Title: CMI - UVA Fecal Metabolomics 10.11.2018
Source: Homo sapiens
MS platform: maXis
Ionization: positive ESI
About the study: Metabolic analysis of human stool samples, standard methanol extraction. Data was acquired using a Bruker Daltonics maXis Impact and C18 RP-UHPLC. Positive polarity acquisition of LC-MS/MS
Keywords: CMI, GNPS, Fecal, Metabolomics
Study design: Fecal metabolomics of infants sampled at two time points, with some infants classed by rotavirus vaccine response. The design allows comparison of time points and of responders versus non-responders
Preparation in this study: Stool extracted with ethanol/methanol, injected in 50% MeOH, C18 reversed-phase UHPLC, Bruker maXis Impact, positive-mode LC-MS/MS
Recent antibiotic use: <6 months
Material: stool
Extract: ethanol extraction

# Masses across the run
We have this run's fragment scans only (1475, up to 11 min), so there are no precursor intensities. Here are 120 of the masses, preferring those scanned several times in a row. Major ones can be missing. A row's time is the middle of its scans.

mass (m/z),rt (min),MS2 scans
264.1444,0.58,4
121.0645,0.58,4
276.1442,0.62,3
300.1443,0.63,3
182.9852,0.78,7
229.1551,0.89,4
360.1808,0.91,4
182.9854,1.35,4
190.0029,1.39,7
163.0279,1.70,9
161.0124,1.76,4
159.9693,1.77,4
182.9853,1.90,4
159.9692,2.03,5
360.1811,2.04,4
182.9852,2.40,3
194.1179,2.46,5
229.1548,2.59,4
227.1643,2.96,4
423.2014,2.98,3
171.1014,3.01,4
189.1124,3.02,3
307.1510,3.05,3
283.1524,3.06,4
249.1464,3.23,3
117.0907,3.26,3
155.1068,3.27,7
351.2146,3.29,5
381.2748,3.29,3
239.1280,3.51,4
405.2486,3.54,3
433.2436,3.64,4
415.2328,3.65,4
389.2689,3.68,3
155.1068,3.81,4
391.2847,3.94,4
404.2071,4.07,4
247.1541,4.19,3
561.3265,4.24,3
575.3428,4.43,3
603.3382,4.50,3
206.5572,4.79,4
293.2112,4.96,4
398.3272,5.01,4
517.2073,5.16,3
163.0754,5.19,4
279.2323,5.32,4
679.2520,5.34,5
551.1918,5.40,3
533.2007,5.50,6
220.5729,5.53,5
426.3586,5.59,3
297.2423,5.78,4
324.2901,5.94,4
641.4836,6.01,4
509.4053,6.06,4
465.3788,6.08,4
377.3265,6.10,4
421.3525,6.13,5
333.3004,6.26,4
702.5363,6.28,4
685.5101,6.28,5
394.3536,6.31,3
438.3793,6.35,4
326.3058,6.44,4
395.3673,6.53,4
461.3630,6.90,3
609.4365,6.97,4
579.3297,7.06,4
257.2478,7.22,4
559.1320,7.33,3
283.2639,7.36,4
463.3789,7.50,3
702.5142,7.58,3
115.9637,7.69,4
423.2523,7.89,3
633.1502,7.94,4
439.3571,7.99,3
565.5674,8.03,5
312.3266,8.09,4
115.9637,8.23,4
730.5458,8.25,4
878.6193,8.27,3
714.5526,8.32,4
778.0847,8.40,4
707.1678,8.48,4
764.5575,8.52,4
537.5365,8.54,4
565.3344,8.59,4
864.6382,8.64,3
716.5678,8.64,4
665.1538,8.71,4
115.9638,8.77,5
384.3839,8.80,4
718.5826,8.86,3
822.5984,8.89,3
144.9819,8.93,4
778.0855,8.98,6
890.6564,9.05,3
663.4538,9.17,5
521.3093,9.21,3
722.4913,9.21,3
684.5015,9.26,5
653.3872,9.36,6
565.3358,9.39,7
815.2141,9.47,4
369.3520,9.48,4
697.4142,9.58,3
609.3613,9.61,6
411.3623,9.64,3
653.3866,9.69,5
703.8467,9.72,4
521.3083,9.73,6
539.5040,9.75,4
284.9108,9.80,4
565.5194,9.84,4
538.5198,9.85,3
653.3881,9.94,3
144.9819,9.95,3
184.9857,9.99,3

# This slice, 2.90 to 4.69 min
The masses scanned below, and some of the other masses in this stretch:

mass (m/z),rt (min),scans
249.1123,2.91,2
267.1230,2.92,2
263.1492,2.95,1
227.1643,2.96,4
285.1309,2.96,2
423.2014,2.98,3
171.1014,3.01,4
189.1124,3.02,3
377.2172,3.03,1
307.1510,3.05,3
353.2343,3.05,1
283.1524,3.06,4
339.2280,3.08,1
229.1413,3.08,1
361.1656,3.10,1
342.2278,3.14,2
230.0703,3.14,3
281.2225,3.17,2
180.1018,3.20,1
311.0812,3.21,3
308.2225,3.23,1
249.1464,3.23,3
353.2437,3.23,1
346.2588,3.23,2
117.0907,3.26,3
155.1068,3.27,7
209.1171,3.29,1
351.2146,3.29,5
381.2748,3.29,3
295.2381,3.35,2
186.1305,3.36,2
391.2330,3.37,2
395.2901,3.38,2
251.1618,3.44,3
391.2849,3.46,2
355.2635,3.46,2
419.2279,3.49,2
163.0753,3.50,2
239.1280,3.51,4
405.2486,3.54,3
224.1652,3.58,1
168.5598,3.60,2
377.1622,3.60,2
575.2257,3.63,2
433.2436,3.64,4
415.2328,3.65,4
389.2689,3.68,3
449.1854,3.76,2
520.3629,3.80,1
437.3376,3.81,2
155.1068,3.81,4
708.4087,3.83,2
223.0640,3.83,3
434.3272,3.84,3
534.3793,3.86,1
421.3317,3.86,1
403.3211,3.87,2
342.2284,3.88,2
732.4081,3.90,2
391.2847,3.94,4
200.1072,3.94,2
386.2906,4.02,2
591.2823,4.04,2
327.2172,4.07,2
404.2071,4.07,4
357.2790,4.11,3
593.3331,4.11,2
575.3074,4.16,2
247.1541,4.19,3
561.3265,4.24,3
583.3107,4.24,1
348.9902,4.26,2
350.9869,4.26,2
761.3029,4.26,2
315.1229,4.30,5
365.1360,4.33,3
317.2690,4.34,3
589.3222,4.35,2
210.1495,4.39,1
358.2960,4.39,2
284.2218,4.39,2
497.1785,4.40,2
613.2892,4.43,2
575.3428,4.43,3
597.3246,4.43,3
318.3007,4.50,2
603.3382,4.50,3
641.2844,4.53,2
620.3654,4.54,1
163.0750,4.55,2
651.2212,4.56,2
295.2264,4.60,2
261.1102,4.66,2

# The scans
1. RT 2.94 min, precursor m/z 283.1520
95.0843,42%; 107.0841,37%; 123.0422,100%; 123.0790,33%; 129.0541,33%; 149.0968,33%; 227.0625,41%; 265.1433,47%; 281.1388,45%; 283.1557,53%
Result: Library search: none. Formula: undetermined.

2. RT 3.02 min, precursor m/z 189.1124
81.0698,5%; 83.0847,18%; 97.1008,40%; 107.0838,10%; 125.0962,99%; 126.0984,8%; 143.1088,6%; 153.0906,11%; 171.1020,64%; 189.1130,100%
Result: [M+H]+, C9H16O4, O=C(O)CCCCCCCC(=O)O, Azelaic acid [level 2] Regioisomers cannot be ruled out by MS2. (Lipids and lipid-like molecules / Fatty Acyls).
Peaks:
  m/z 189.1130 precursor
  m/z 171.1020 C9H15O3+ (H2O lost)
  m/z 153.0906 C9H13O2+ (2 H2O lost)
  m/z 125.0962 C8H13O+ (CH2O2 + H2O lost)
  m/z 97.1008 C7H13+ (C2H4O4 lost)
  m/z 83.0847 C6H11+

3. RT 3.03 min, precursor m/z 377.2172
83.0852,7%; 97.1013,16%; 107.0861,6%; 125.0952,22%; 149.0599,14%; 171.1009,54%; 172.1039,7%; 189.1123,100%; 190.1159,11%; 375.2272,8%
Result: Appears at about the same time as scan 2, and together they fit one molecule, C9H16O4, as [M+H]+ there and [2M+H]+ here. That would make the ion C18H33O8+.
Peaks:
  m/z 189.1123 C9H17O4+
  m/z 171.1009 C9H15O3+
  m/z 149.0599 C9H9O2+
  m/z 125.0952 C8H13O+
  m/z 107.0861 C8H11+
  m/z 97.1013 C7H13+
  m/z 83.0852 C6H11+

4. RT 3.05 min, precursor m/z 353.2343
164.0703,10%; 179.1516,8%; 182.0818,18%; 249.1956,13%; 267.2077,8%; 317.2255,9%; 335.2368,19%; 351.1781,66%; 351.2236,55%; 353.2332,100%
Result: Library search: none. Formula: undetermined.

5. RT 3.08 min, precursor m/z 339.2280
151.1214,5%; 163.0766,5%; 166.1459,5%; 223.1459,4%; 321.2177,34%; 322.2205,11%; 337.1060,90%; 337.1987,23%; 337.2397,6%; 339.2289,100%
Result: Best ion formula, uncertain: C18H31N2O4+.

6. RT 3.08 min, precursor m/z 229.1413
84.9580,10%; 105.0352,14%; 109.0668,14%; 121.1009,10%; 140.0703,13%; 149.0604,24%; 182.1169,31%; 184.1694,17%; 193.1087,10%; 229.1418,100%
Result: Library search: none. Formula: undetermined. By mass alone: 121.1009 C9H13+.

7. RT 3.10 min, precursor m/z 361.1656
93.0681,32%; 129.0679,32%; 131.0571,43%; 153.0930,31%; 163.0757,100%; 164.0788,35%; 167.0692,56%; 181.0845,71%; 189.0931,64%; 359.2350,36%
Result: The ion at 181.0845 would be the monomer if this is a proton-bound dimer. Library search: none. Formula: undetermined.

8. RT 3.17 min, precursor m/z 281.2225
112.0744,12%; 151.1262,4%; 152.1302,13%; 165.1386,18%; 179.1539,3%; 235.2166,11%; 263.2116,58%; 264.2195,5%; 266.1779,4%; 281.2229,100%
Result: Likely formula C16H28N2O2 ([M+H]+, ion C16H29N2O2+). (p = 0.93).
Peaks:
  m/z 281.2229 precursor
  m/z 263.2116 C16H27N2O+ (H2O lost)
  m/z 235.2166 C15H27N2+ (CH2O2 lost)
  m/z 179.1539 C11H19N2+
  m/z 165.1386 C10H17N2+

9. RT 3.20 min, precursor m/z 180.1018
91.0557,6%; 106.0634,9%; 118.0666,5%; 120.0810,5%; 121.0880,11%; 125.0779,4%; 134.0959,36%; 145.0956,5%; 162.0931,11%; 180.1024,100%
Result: Likely formula C10H13NO2 ([M+H]+, ion C10H14NO2+). (p = 0.94).
Peaks:
  m/z 180.1024 precursor
  m/z 134.0959 C9H12N+ (CH2O2 lost)
  m/z 121.0880 C8H11N+•
  m/z 120.0810 C8H10N+ (C2H4O2 lost)

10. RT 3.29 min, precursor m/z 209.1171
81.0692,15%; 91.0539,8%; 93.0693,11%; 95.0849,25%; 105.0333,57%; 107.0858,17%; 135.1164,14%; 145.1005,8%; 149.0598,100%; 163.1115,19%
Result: Likely formula C12H16O3 ([M+H]+, ion C12H17O3+). (p = 0.90).
Peaks:
  m/z 163.1115 C11H15O+ (CH2O2 lost)
  m/z 149.0598 C9H9O2+ (C3H8O lost)
  m/z 145.1005 C11H13+ (CH2O2 + H2O lost)
  m/z 135.1164 C10H15+ (C2H2O3 lost)
  m/z 107.0858 C8H11+
  m/z 105.0333 C7H5O+
  m/z 95.0849 C7H11+
  m/z 93.0693 C7H9+
  m/z 91.0539 C7H7+
  m/z 81.0692 C6H9+

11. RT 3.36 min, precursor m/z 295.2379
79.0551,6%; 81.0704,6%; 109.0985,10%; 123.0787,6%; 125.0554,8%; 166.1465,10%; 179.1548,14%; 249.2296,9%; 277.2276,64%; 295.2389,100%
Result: Ion formula C17H31N2O2+; adduct and structure open. (p = 0.95).
Peaks:
  m/z 295.2389 precursor
  m/z 277.2276 C17H29N2O+ (H2O lost)
  m/z 179.1548 C11H19N2+
  m/z 81.0704 C6H9+
  m/z 79.0551 C6H7+

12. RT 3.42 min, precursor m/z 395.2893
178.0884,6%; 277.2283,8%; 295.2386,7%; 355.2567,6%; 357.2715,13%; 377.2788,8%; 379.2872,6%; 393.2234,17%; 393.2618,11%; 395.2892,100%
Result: Best ion formula, uncertain: C22H39N2O4+. A better scan would help confirm this.

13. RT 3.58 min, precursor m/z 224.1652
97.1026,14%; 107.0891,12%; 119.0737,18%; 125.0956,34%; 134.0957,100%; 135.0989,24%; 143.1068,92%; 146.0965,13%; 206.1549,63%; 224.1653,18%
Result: Likely formula C13H21NO2 ([M+H]+, ion C13H22NO2+). (p = 0.93).
Peaks:
  m/z 224.1653 precursor
  m/z 206.1549 C13H20NO+ (H2O lost)
  m/z 146.0965 C10H12N+
  m/z 143.1068 C8H15O2+ (C5H7N lost)
  m/z 134.0957 C9H12N+ (C4H10O2 lost)
  m/z 125.0956 C8H13O+ (C5H9NO lost)
  m/z 119.0737 C8H9N+•

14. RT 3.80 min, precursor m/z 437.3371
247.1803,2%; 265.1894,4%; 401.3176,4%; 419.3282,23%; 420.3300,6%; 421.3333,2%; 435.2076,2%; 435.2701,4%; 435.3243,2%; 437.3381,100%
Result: Best ion formula, uncertain: C25H45N2O4+. (p = 0.65).
Peaks:
  m/z 437.3381 precursor
  m/z 419.3282 C25H43N2O3+ (H2O lost)
  m/z 401.3176 C25H41N2O2+ (2 H2O lost)
  m/z 247.1803 C15H23N2O+

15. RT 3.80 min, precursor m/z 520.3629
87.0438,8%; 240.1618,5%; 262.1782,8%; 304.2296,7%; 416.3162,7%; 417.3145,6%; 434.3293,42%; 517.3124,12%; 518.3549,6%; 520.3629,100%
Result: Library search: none. Formula: undetermined. By mass alone: 87.0438 C4H7O2+.

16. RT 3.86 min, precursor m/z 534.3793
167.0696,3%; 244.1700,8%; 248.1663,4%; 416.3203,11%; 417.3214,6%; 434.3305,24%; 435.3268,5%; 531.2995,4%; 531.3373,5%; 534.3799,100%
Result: Best ion formula, uncertain: C31H52NO6+.

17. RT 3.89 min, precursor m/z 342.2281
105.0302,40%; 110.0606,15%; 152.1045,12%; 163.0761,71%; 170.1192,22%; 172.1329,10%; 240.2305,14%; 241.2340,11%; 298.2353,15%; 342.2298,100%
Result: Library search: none. Formula: undetermined. By mass alone: 110.0606 C6H8NO+.

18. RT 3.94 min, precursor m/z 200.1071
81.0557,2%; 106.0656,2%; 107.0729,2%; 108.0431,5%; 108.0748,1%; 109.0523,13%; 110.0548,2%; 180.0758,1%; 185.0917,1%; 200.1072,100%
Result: Likely formula C13H13NO ([M+H]+, ion C13H14NO+). (p = 0.93).
Peaks:
  m/z 200.1072 precursor
  m/z 109.0523 C6H7NO+•
  m/z 107.0729 C7H9N+•
  m/z 106.0656 C7H8N+ (C6H6O lost)
Structure candidates for C13H13NO [M+H]+, most likely first:
  p-(p-Toluidino)phenol, Cc1ccc(Nc2ccc(O)cc2)cc1 (0.14)
  not listed (0.86)

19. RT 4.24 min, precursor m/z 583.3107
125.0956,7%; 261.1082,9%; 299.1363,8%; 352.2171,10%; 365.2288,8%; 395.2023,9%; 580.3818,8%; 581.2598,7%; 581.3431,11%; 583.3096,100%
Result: Best ion formula, uncertain: C28H48NaO11+. This ion alone may not settle the call.

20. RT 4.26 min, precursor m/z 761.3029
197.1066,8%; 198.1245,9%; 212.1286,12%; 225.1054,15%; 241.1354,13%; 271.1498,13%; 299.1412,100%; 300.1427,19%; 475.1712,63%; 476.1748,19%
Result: Likely formula C39H44N4O12 ([M+H]+, ion C39H45N4O12+). (p = 0.85). Likely class: Tetrapyrroles and derivatives.
Peaks:
  m/z 475.1712 C23H27N2O9+
  m/z 299.1412 C20H17N3+•
  m/z 271.1498 C9H23N2O7+
  m/z 212.1286 C11H18NO3+
  m/z 198.1245 C9H16N3O2+
  m/z 197.1066 C13H13N2+
Structure candidates for C39H44N4O12 [M+H]+, most likely first:
  Bilirubin glucuronide, C=CC1=C(C)C(=Cc2[nH]c(Cc3[nH]c(C=C4NC(=O)C(C)=C4C=C)c(C)c3CCC(=O)O)c(CCC(=O)OC3OC(C(=O)O)C(O)C(O)C3O)c2C)NC1=O (0.25)
  mono(glucosyluronic acid)bilirubin, C=CC1=C(C)C(=Cc2[nH]c(Cc3[nH]c(C=C4NC(=O)C(C)=C4C=C)c(C)c3CCC(=O)OC3OC(C(=O)O)C(O)C(O)C3O)c(CCC(=O)O)c2C)NC1=O (0.21)
  C=CC1=C(C)C(=Cc2[nH]c(Cc3[nH]c(C=C4NC(=O)C(C)=C4C=C)c(C)c3CCC(=O)O)c(CCC(=O)OC3C(O)OC(C(=O)O)C(O)C3O)c2C)NC1=O (0.06)
  not listed (0.48)

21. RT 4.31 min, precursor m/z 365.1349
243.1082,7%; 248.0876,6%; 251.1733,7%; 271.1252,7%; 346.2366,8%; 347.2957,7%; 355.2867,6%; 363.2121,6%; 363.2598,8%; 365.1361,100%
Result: Best ion formula, uncertain: C20H22NaO5+. A better scan would help confirm this.

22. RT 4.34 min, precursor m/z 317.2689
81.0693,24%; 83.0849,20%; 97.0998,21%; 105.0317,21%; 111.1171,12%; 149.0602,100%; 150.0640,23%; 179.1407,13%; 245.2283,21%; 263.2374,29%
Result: Ion formula C18H37O4+; adduct and structure open.

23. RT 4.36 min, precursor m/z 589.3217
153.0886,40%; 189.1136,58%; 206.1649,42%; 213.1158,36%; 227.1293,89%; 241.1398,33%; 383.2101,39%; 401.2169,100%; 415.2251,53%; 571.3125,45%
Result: Ion formula C29H49O12+; adduct and structure open. A better scan would help confirm this.

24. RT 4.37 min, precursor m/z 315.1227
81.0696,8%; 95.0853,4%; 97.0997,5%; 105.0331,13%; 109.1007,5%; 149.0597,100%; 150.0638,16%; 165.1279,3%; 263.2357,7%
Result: [M+H]+ of C18H18O5, probably Diethylene glycol dibenzoate, O=C(OCCOCCOC(=O)c1ccccc1)c1ccccc1. (p = 0.80).
Peaks:
  m/z 149.0597 C9H9O2+
  m/z 109.1007 C8H13+
  m/z 105.0331 C7H5O+ benzoyl
  m/z 95.0853 C7H11+
  m/z 81.0696 C6H9+
Structure candidates for C18H18O5 [M+H]+, most likely first:
  Diethylene glycol dibenzoate, O=C(OCCOCCOC(=O)c1ccccc1)c1ccccc1 (0.80)
  not listed (0.20)

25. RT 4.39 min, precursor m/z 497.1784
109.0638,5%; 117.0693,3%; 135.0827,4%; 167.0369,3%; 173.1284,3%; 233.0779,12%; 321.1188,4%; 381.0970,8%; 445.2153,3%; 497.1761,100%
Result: Best ion formula, uncertain: C25H30NaO9+. A better scan would help confirm this.

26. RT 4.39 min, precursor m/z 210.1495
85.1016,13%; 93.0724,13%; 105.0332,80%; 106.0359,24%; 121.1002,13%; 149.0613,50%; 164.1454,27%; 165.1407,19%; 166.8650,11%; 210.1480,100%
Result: Ion formula C12H20NO2+; adduct and structure open. A better scan would help confirm this.

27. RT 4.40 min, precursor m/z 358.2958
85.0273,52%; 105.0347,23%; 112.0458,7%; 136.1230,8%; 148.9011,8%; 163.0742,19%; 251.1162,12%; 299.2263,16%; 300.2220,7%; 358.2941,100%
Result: Best ion formula, uncertain: C20H40NO4+. A better scan would help confirm this.

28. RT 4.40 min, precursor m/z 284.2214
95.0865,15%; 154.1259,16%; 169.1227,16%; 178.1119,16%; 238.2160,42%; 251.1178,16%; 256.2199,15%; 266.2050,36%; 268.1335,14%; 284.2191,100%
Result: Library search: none. Formula: undetermined. Neutral losses: CH2O2 to 238.2160. By mass alone: 169.1227 C10H17O2+.

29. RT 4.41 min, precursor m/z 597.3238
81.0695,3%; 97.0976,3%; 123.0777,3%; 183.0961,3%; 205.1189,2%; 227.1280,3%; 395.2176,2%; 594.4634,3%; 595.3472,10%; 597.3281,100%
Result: Ion formula C29H50NaO11+; adduct and structure open. This ion alone may not settle the call.

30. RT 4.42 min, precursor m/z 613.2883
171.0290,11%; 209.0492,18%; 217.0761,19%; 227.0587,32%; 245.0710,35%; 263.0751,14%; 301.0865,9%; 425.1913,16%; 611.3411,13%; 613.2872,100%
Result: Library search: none. Formula: undetermined. By mass alone: 171.0290 C7H7O5+.

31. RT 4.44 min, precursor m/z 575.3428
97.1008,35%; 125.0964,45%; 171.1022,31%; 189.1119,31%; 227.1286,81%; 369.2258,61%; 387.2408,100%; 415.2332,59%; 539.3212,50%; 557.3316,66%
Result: Ion formula C29H51O11+; adduct and structure open. (p = 0.96). Likely class: Glycerolipids.
Peaks:
  m/z 557.3316 C29H49O10+ (H2O lost)
  m/z 539.3212 C29H47O9+ (2 H2O lost)
  m/z 415.2332 C21H35O8+
  m/z 369.2258 C20H33O6+
  m/z 227.1286 C12H19O4+
  m/z 189.1119 C9H17O4+
  m/z 171.1022 C9H15O3+
  m/z 125.0964 C8H13O+
  m/z 97.1008 C7H13+

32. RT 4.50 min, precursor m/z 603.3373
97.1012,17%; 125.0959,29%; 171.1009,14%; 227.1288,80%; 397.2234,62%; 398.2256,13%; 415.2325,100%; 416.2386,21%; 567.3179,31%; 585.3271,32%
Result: Best ion formula, uncertain: C30H51O12+.
Peaks:
  m/z 585.3271 C30H49O11+ (H2O lost)
  m/z 567.3179 C30H47O10+ (2 H2O lost)
  m/z 415.2325 C21H35O8+
  m/z 397.2234 C21H33O7+
  m/z 227.1288 C12H19O4+
  m/z 171.1009 C9H15O3+
  m/z 125.0959 C8H13O+
  m/z 97.1012 C7H13+

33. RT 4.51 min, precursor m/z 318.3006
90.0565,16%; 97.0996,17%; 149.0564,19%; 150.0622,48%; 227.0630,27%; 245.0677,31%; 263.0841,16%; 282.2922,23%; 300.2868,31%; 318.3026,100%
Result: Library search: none. Formula: undetermined.

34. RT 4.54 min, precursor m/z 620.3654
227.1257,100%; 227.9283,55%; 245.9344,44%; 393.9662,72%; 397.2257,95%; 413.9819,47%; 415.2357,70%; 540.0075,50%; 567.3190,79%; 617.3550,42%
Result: Best ion formula, uncertain: C30H54NO12+. A better scan would help confirm this. Much of the strong signal is not assigned to this ion.

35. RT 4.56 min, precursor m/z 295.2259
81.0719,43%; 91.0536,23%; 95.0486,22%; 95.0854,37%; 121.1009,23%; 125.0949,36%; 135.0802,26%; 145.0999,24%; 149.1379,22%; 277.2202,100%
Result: Best ion formula, uncertain: C18H31O3+. Much of the strong signal is not assigned to this ion.

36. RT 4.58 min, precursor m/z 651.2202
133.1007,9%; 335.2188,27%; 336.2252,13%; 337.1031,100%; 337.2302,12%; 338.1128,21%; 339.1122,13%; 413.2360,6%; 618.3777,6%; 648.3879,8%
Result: Best ion formula, uncertain: C36H36NaO10+.

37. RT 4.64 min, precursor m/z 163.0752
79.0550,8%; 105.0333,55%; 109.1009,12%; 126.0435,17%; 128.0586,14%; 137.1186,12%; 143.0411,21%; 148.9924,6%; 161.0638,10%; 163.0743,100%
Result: Likely formula C10H10O2 ([M+H]+, ion C10H11O2+).

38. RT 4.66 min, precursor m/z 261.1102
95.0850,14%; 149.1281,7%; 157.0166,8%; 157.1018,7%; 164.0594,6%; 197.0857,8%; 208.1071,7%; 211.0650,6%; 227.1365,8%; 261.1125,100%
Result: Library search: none. Formula: undetermined. By mass alone: 149.1281 C6H17N2O2+, 95.0850 C7H11+.

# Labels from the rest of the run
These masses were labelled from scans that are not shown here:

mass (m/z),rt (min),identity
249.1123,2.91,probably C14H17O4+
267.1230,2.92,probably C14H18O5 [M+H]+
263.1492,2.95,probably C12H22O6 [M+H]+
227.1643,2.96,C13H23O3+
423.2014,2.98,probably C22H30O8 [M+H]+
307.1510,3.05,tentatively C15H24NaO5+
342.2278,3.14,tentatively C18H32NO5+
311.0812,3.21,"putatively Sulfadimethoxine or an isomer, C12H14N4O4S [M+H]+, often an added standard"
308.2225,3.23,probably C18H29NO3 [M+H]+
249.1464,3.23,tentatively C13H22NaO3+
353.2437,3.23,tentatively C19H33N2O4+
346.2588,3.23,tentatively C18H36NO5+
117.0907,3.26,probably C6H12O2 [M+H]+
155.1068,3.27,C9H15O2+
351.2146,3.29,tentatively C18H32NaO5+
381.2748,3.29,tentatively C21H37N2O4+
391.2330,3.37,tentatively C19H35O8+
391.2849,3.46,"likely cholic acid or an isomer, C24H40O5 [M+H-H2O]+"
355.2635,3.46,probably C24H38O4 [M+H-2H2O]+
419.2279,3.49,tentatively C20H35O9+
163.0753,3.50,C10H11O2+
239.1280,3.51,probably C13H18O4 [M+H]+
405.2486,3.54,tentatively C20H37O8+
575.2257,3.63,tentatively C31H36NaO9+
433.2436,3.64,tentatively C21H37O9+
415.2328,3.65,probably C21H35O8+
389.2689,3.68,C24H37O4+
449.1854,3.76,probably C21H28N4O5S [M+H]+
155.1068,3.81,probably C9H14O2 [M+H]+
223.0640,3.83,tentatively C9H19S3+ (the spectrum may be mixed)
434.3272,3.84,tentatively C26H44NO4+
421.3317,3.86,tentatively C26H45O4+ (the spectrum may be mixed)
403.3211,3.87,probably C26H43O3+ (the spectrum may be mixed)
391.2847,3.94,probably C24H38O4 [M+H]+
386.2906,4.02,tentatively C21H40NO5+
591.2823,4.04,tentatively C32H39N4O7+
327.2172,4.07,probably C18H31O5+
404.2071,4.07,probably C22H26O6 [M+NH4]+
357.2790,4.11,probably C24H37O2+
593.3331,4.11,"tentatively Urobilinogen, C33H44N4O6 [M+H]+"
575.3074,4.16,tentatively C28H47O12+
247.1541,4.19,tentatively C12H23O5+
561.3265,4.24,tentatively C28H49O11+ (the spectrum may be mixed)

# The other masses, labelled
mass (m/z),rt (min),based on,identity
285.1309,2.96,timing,probably [M+Na]+ of the molecule that gives 263.1492 (C12H22O6)
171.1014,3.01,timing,probably [M+H-H2O]+ of the molecule that gives 189.1124 (putatively Azelaic acid)
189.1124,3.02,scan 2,"putatively Azelaic acid, C9H16O4 [M+H]+"
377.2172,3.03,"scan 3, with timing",probably [2M+H]+ of the molecule that gives 189.1124 (putatively Azelaic acid)
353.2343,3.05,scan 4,unassigned
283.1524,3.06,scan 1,unassigned
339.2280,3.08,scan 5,tentatively C18H31N2O4+
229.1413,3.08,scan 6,unassigned
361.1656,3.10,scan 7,unassigned
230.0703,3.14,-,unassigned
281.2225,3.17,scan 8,probably C16H28N2O2 [M+H]+
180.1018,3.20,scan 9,probably C10H13NO2 [M+H]+
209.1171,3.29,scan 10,probably C12H16O3 [M+H]+
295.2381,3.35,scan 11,C17H31N2O2+
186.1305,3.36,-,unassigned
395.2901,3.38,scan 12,tentatively C22H39N2O4+
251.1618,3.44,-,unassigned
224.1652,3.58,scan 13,probably C13H21NO2 [M+H]+
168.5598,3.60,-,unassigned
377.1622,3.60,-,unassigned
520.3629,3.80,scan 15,unassigned
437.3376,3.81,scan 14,tentatively C25H45N2O4+
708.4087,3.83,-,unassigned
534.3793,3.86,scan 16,tentatively C31H52NO6+
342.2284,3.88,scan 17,unassigned
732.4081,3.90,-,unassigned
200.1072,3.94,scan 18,probably C13H13NO [M+H]+
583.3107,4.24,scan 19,tentatively C28H48NaO11+
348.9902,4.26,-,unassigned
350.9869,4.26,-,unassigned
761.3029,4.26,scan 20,probably C39H44N4O12 [M+H]+
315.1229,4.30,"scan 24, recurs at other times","likely Diethylene glycol dibenzoate, C18H18O5 [M+H]+, usually a lab contaminant (perhaps background, or a peak's tail)"
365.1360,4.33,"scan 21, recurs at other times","tentatively C20H22NaO5+ (perhaps background, or a peak's tail)"
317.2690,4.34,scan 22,probably C18H37O4+
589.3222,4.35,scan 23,probably C29H49O12+
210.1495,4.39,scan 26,probably C12H20NO2+
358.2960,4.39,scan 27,tentatively C20H40NO4+
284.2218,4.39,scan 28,unassigned
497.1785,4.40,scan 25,tentatively C25H30NaO9+
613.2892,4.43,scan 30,unassigned
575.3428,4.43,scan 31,C29H51O11+
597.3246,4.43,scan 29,probably C29H50NaO11+
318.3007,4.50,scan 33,unassigned
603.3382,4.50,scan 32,tentatively C30H51O12+
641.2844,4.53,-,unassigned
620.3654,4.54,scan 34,tentatively C30H54NO12+ (the spectrum may be mixed)
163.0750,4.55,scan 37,probably C10H10O2 [M+H]+
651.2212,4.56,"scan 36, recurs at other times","tentatively C36H36NaO10+ (perhaps background, or a peak's tail)"
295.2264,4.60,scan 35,tentatively C18H31O3+ (the spectrum may be mixed)
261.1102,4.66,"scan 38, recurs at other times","unassigned (perhaps background, or a peak's tail)"

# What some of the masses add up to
- At 2.95 min, 2 masses probably come from one molecule, C12H22O6: 263.1492 [M+H]+ and 285.1309 [M+Na]+.
- At 3.02 min, 3 masses probably come from one molecule, putatively Azelaic acid (C9H16O4): 189.1124 [M+H]+, 171.1014 [M+H-H2O]+ and 377.2172 [2M+H]+.